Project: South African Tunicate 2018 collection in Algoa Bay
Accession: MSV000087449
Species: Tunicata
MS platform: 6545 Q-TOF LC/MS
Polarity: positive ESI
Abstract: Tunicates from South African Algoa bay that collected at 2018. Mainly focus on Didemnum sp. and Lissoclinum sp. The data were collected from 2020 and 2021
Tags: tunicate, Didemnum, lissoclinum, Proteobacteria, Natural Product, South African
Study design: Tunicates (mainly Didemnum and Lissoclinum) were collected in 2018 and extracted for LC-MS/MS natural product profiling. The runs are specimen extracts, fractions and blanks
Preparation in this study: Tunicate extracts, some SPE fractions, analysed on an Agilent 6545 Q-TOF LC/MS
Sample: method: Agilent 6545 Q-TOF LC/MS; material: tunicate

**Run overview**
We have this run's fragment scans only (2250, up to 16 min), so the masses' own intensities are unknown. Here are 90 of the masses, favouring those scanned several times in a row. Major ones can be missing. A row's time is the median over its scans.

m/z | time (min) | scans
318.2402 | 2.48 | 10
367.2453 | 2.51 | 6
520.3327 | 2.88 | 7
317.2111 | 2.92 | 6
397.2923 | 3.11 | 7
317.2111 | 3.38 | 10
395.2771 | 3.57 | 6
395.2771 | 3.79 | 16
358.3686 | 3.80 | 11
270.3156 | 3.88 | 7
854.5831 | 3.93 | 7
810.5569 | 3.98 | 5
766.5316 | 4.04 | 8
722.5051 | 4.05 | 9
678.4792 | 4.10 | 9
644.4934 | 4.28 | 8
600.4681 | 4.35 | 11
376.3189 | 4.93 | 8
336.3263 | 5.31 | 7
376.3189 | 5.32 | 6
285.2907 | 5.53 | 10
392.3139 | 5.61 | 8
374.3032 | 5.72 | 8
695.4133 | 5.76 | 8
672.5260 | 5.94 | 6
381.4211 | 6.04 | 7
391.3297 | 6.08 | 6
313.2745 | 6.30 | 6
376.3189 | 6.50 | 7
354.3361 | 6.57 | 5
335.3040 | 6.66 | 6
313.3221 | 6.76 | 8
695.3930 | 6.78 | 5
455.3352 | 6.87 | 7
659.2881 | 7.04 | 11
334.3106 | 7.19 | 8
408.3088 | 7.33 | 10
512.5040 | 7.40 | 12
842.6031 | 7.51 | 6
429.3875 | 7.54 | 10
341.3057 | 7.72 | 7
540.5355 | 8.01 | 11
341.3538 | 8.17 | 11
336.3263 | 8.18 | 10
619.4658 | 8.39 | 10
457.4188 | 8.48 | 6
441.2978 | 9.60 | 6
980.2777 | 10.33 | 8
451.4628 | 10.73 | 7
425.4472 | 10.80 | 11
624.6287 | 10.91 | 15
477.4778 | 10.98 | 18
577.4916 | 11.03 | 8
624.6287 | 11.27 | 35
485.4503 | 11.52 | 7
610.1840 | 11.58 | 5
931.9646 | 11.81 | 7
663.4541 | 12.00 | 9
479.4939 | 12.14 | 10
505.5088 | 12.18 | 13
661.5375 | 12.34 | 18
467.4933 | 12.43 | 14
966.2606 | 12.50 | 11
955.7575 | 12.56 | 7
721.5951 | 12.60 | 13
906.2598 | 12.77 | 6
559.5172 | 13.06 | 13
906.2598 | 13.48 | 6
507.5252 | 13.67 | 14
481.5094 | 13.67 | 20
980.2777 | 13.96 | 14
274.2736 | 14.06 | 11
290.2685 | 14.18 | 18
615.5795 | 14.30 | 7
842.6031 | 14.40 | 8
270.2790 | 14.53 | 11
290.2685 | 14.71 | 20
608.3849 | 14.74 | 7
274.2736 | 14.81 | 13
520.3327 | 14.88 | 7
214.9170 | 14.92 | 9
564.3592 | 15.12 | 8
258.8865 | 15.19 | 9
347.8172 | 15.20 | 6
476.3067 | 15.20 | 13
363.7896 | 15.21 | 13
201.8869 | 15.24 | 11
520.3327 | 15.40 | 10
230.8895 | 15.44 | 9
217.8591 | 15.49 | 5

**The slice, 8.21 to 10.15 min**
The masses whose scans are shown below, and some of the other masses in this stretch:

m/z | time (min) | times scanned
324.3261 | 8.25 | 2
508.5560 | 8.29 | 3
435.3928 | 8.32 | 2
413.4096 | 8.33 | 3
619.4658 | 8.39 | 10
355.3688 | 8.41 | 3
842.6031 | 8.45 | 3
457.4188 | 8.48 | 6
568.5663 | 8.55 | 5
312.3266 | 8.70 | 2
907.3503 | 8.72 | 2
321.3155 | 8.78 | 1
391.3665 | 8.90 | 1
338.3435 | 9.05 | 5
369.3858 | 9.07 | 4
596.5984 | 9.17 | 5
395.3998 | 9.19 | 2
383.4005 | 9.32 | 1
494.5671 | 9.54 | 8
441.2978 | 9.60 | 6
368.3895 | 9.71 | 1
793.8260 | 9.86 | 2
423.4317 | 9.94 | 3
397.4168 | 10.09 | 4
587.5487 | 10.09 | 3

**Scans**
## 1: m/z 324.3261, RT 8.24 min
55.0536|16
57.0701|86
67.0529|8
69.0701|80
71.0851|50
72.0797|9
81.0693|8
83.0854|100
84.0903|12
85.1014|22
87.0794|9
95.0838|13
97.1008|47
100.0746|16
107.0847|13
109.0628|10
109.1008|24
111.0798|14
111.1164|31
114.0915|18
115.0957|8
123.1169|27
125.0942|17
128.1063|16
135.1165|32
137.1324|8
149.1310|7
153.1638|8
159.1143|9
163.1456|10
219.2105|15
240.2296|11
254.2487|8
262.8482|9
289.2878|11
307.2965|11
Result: Likely the lipid FA 21:1 amide (C21H41NO, [M+H]+). (p = 0.73).
Peak assignments: 55.0536: C4H7+; 57.0701: C4H9+; 69.0701: C5H9+; 71.0851: C5H11+; 81.0693: C6H9+; 83.0854: C6H11+; 85.1014: C6H13+; 97.1008: C7H13+; 107.0847: C8H11+; 109.1008: C8H13+; 111.0798: C7H11O+; 111.1164: C8H15+; 114.0915: C6H12NO+; 123.1169: C9H15+; 128.1063: C7H14NO+; 135.1165: C10H15+; 137.1324: C10H17+; 153.1638: C11H21+; 254.2487: C16H32NO+; 289.2878: C21H37+

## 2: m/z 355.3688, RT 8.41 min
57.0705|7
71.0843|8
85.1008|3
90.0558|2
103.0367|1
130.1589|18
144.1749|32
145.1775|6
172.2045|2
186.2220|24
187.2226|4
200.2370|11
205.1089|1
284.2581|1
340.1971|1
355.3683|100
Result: Likely formula C22H46N2O ([M+H]+, ion C22H47N2O+). (p = 0.97).
Peak assignments: 57.0705: C4H9+; 85.1008: C6H13+; 130.1589: C8H20N+; 144.1749: C9H22N+; 186.2220: C12H28N+; 200.2370: C13H30N+; 355.3683: C22H47N2O+ (precursor)

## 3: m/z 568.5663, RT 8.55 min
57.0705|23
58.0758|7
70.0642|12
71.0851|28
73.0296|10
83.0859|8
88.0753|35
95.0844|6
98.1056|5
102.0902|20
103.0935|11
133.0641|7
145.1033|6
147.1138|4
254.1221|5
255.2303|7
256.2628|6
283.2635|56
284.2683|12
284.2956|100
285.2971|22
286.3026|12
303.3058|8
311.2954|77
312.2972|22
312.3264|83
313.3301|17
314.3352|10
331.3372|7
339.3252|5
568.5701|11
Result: Ion formula C36H74NO3+; adduct and structure open. (p = 0.99).
Peak assignments: 57.0705: C4H9+; 71.0851: C5H11+; 83.0859: C6H11+; 256.2628: C16H34NO+; 283.2635: C18H35O2+; 284.2956: C18H38NO+; 303.3058: C22H39+; 311.2954: C20H39O2+; 312.3264: C20H42NO+; 339.3252: C22H43O2+; 568.5701: C36H74NO3+ (precursor)

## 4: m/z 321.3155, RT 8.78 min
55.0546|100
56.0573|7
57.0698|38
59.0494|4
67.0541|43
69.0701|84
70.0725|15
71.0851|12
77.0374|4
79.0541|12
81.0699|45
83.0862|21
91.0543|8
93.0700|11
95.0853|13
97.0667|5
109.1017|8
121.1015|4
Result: Ion formula C22H41O+; adduct and structure open. (p = 0.96).
Peak assignments: 55.0546: C4H7+; 57.0698: C4H9+; 59.0494: C3H7O+; 67.0541: C5H7+; 69.0701: C5H9+; 71.0851: C5H11+; 79.0541: C6H7+; 81.0699: C6H9+; 83.0862: C6H11+; 91.0543: C7H7+; 93.0700: C7H9+; 95.0853: C7H11+; 109.1017: C8H13+; 121.1015: C9H13+

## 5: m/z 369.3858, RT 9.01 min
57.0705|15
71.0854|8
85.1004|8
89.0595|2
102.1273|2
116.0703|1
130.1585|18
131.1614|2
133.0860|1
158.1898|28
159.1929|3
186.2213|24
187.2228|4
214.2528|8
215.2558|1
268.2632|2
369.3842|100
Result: Likely formula C23H48N2O ([M+H]+, ion C23H49N2O+). (p = 0.93). Class: Organic carbonic acids and derivatives.
Peak assignments: 57.0705: C4H9+; 71.0854: C5H11+; 85.1004: C6H13+; 102.1273: C6H16N+; 130.1585: C8H20N+; 158.1898: C10H24N+; 186.2213: C12H28N+; 214.2528: C14H32N+; 268.2632: C17H34NO+; 369.3842: C23H49N2O+ (precursor)
Ranked candidates for C23H48N2O [M+H]+: 1-decyl-3-dodecylurea, CCCCCCCCCCCCNC(=O)NCCCCCCCCCC, p=26%; 1-octyl-3-tetradecylurea, CCCCCCCCCCCCCCNC(=O)NCCCCCCCC, p=9%; not listed, p=65%

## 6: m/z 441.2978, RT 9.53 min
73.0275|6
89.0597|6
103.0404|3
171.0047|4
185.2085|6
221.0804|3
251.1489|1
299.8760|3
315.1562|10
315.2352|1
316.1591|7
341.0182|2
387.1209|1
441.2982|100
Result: Likely formula C26H42O4 ([M+Na]+, ion C26H42NaO4+).

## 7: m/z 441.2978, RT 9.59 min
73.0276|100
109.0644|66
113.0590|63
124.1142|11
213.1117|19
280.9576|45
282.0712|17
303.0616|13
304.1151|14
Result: Ion formula probably C26H42NaO4+. This scan alone may not settle the call. (p = 0.70).
Peak assignments: 73.0276: C3H5O2+; 109.0644: C7H9O+; 113.0590: C6H9O2+; 213.1117: C11H17O4+
Ranked candidates for C26H42O4 [M+Na]+: Diisononyl phthalate, CC(C)CCCCCCOC(=O)c1ccccc1C(=O)OCCCCCCC(C)C, p=28%; not listed, p=72%

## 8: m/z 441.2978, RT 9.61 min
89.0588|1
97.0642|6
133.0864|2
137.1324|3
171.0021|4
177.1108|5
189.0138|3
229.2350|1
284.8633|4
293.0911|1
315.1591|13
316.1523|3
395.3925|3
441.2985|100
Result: Likely formula C26H42O4 ([M+Na]+, ion C26H42NaO4+).

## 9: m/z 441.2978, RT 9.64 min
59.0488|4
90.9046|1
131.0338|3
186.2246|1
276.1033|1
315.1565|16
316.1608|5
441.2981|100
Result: Likely formula C26H42O4 ([M+Na]+, ion C26H42NaO4+). (p = 0.81). Class: Benzene and substituted derivatives.
Peak assignments: 59.0488: C3H7O+; 131.0338: C5H7O4+; 315.1565: C17H24NaO4+; 441.2981: C26H42NaO4+ (precursor)
Ranked candidates for C26H42O4 [M+Na]+: Diisononyl phthalate, CC(C)CCCCCCOC(=O)c1ccccc1C(=O)OCCCCCCC(C)C, p=29%; bis(2-ethylheptyl) benzene-1,2-dicarboxylate, CCCCCC(CC)COC(=O)c1ccccc1C(=O)OCC(CC)CCCCC, p=8%; bis(2,5-dimethylheptyl) benzene-1,2-dicarboxylate, CCC(C)CCC(C)COC(=O)c1ccccc1C(=O)OCC(C)CCC(C)CC, p=6%; bis(2-methyloctyl) benzene-1,2-dicarboxylate, CCCCCCC(C)COC(=O)c1ccccc1C(=O)OCC(C)CCCCCC, p=4%; bis(4-methyloctyl) benzene-1,2-dicarboxylate, CCCCC(C)CCCOC(=O)c1ccccc1C(=O)OCCCC(C)CCCC, p=3%; not listed, p=50%

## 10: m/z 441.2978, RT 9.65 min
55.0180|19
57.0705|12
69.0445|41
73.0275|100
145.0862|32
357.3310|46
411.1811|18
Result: Ion formula C26H42NaO4+; adduct and structure open. (p = 0.92). Class: Benzene and substituted derivatives. This scan alone may not settle the call.
Peak assignments: 55.0180: C3H3O+; 57.0705: C4H9+; 73.0275: C3H5O2+; 145.0862: C7H13O3+

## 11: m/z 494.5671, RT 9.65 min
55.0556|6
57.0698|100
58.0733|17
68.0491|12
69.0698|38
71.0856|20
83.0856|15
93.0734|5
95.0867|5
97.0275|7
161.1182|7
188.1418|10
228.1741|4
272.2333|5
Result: Ion formula probably C34H72N+. (p = 0.70).
Peak assignments: 57.0698: C4H9+; 69.0698: C5H9+; 71.0856: C5H11+; 83.0856: C6H11+

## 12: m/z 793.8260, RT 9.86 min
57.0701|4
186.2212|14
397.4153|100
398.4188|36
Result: Ion formula probably C50H105N4O2+. (p = 0.79).
Peak assignments: 57.0701: C4H9+; 186.2212: C12H28N+; 397.4153: C25H53N2O+

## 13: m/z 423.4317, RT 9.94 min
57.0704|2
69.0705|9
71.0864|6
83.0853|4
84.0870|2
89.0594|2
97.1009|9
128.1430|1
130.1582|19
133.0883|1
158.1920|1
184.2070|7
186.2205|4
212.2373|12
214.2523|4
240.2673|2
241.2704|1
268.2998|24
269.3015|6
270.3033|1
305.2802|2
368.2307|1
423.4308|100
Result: Likely formula C27H54N2O ([M+H]+, ion C27H55N2O+). (p = 0.94).
Peak assignments: 57.0704: C4H9+; 69.0705: C5H9+; 71.0864: C5H11+; 83.0853: C6H11+; 97.1009: C7H13+; 128.1430: C8H18N+; 130.1582: C8H20N+; 184.2070: C12H26N+; 212.2373: C14H30N+; 214.2523: C14H32N+; 268.2998: C18H38N+; 423.4308: C27H55N2O+ (precursor)
Ranked candidates for C27H54N2O [M+H]+: CCCCCCCCC=CCCCCCCCCNC(=O)NCCCCCCCC (in silico), p=22%; not listed, p=78%

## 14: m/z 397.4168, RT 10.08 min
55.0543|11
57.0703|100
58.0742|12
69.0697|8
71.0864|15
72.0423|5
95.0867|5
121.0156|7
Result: Likely formula C25H52N2O ([M+H]+, ion C25H53N2O+). (p = 0.77).
Peak assignments: 55.0543: C4H7+; 57.0703: C4H9+; 69.0697: C5H9+; 71.0864: C5H11+
Ranked candidates for C25H52N2O [M+H]+: 1,3-didodecylurea, CCCCCCCCCCCCNC(=O)NCCCCCCCCCCCC, p=21%; not listed, p=79%

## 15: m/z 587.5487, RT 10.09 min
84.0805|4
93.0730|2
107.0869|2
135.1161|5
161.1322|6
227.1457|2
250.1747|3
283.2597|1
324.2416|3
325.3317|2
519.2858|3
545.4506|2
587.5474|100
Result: Ion formula probably C36H72N2NaO2+. This ion alone may not settle the call.

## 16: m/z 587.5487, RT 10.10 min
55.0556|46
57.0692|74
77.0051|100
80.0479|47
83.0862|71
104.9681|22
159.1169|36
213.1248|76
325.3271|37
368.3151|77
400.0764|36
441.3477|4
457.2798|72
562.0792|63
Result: Ion formula probably C36H72N2NaO2+. This ion alone may not settle the call. Some main peaks are unassigned, so the spectrum may be mixed.

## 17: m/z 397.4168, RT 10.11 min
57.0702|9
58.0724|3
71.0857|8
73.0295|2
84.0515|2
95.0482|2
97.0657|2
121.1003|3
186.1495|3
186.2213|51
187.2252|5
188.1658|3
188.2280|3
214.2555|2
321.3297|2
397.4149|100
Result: Likely formula C25H52N2O ([M+H]+, ion C25H53N2O+). This scan alone may not settle the call. (p = 0.75).
Peak assignments: 57.0702: C4H9+; 71.0857: C5H11+; 97.0657: C6H9O+; 121.1003: C9H13+; 186.2213: C12H28N+; 397.4149: C25H53N2O+ (precursor)
Ranked candidates for C25H52N2O [M+H]+: 1,3-didodecylurea, CCCCCCCCCCCCNC(=O)NCCCCCCCCCCCC, p=15%; not listed, p=85%

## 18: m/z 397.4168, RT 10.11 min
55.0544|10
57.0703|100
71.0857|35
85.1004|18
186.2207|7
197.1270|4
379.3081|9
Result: Likely formula C25H52N2O ([M+H]+, ion C25H53N2O+). (p = 0.79).
Peak assignments: 55.0544: C4H7+; 57.0703: C4H9+; 71.0857: C5H11+; 85.1004: C6H13+
Ranked candidates for C25H52N2O [M+H]+: 1,3-didodecylurea, CCCCCCCCCCCCNC(=O)NCCCCCCCCCCCC, p=21%; not listed, p=79%

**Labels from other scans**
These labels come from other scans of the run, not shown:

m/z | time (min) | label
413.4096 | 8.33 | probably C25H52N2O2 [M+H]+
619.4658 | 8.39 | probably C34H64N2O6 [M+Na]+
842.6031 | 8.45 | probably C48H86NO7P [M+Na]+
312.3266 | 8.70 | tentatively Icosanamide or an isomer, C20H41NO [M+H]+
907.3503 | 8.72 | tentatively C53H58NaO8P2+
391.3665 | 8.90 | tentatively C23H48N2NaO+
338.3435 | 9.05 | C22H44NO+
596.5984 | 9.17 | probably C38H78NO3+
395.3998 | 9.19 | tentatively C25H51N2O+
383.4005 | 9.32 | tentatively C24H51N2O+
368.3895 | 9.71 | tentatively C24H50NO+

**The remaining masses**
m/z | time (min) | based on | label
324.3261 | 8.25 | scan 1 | likely FA 21:1 amide, C21H41NO [M+H]+
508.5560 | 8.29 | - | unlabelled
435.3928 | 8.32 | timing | probably [M+Na]+ of the molecule that gives 413.4096 (C25H52N2O2)
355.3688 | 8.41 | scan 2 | probably C22H46N2O [M+H]+
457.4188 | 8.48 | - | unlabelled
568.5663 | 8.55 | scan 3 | C36H74NO3+
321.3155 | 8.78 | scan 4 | C22H41O+
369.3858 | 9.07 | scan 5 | probably C23H48N2O [M+H]+
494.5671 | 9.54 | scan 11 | tentatively C34H72N+
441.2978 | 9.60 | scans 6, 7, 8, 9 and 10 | probably C26H42O4 [M+Na]+
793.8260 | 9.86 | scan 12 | tentatively C50H105N4O2+
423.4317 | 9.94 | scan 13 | probably C27H54N2O [M+H]+
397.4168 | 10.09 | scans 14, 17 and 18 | probably C25H52N2O [M+H]+
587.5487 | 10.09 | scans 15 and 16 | tentatively C36H72N2NaO2+

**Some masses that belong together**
- At 8.33 min, 2 masses probably come from one molecule, C25H52N2O2: 413.4096 [M+H]+ and 435.3928 [M+Na]+.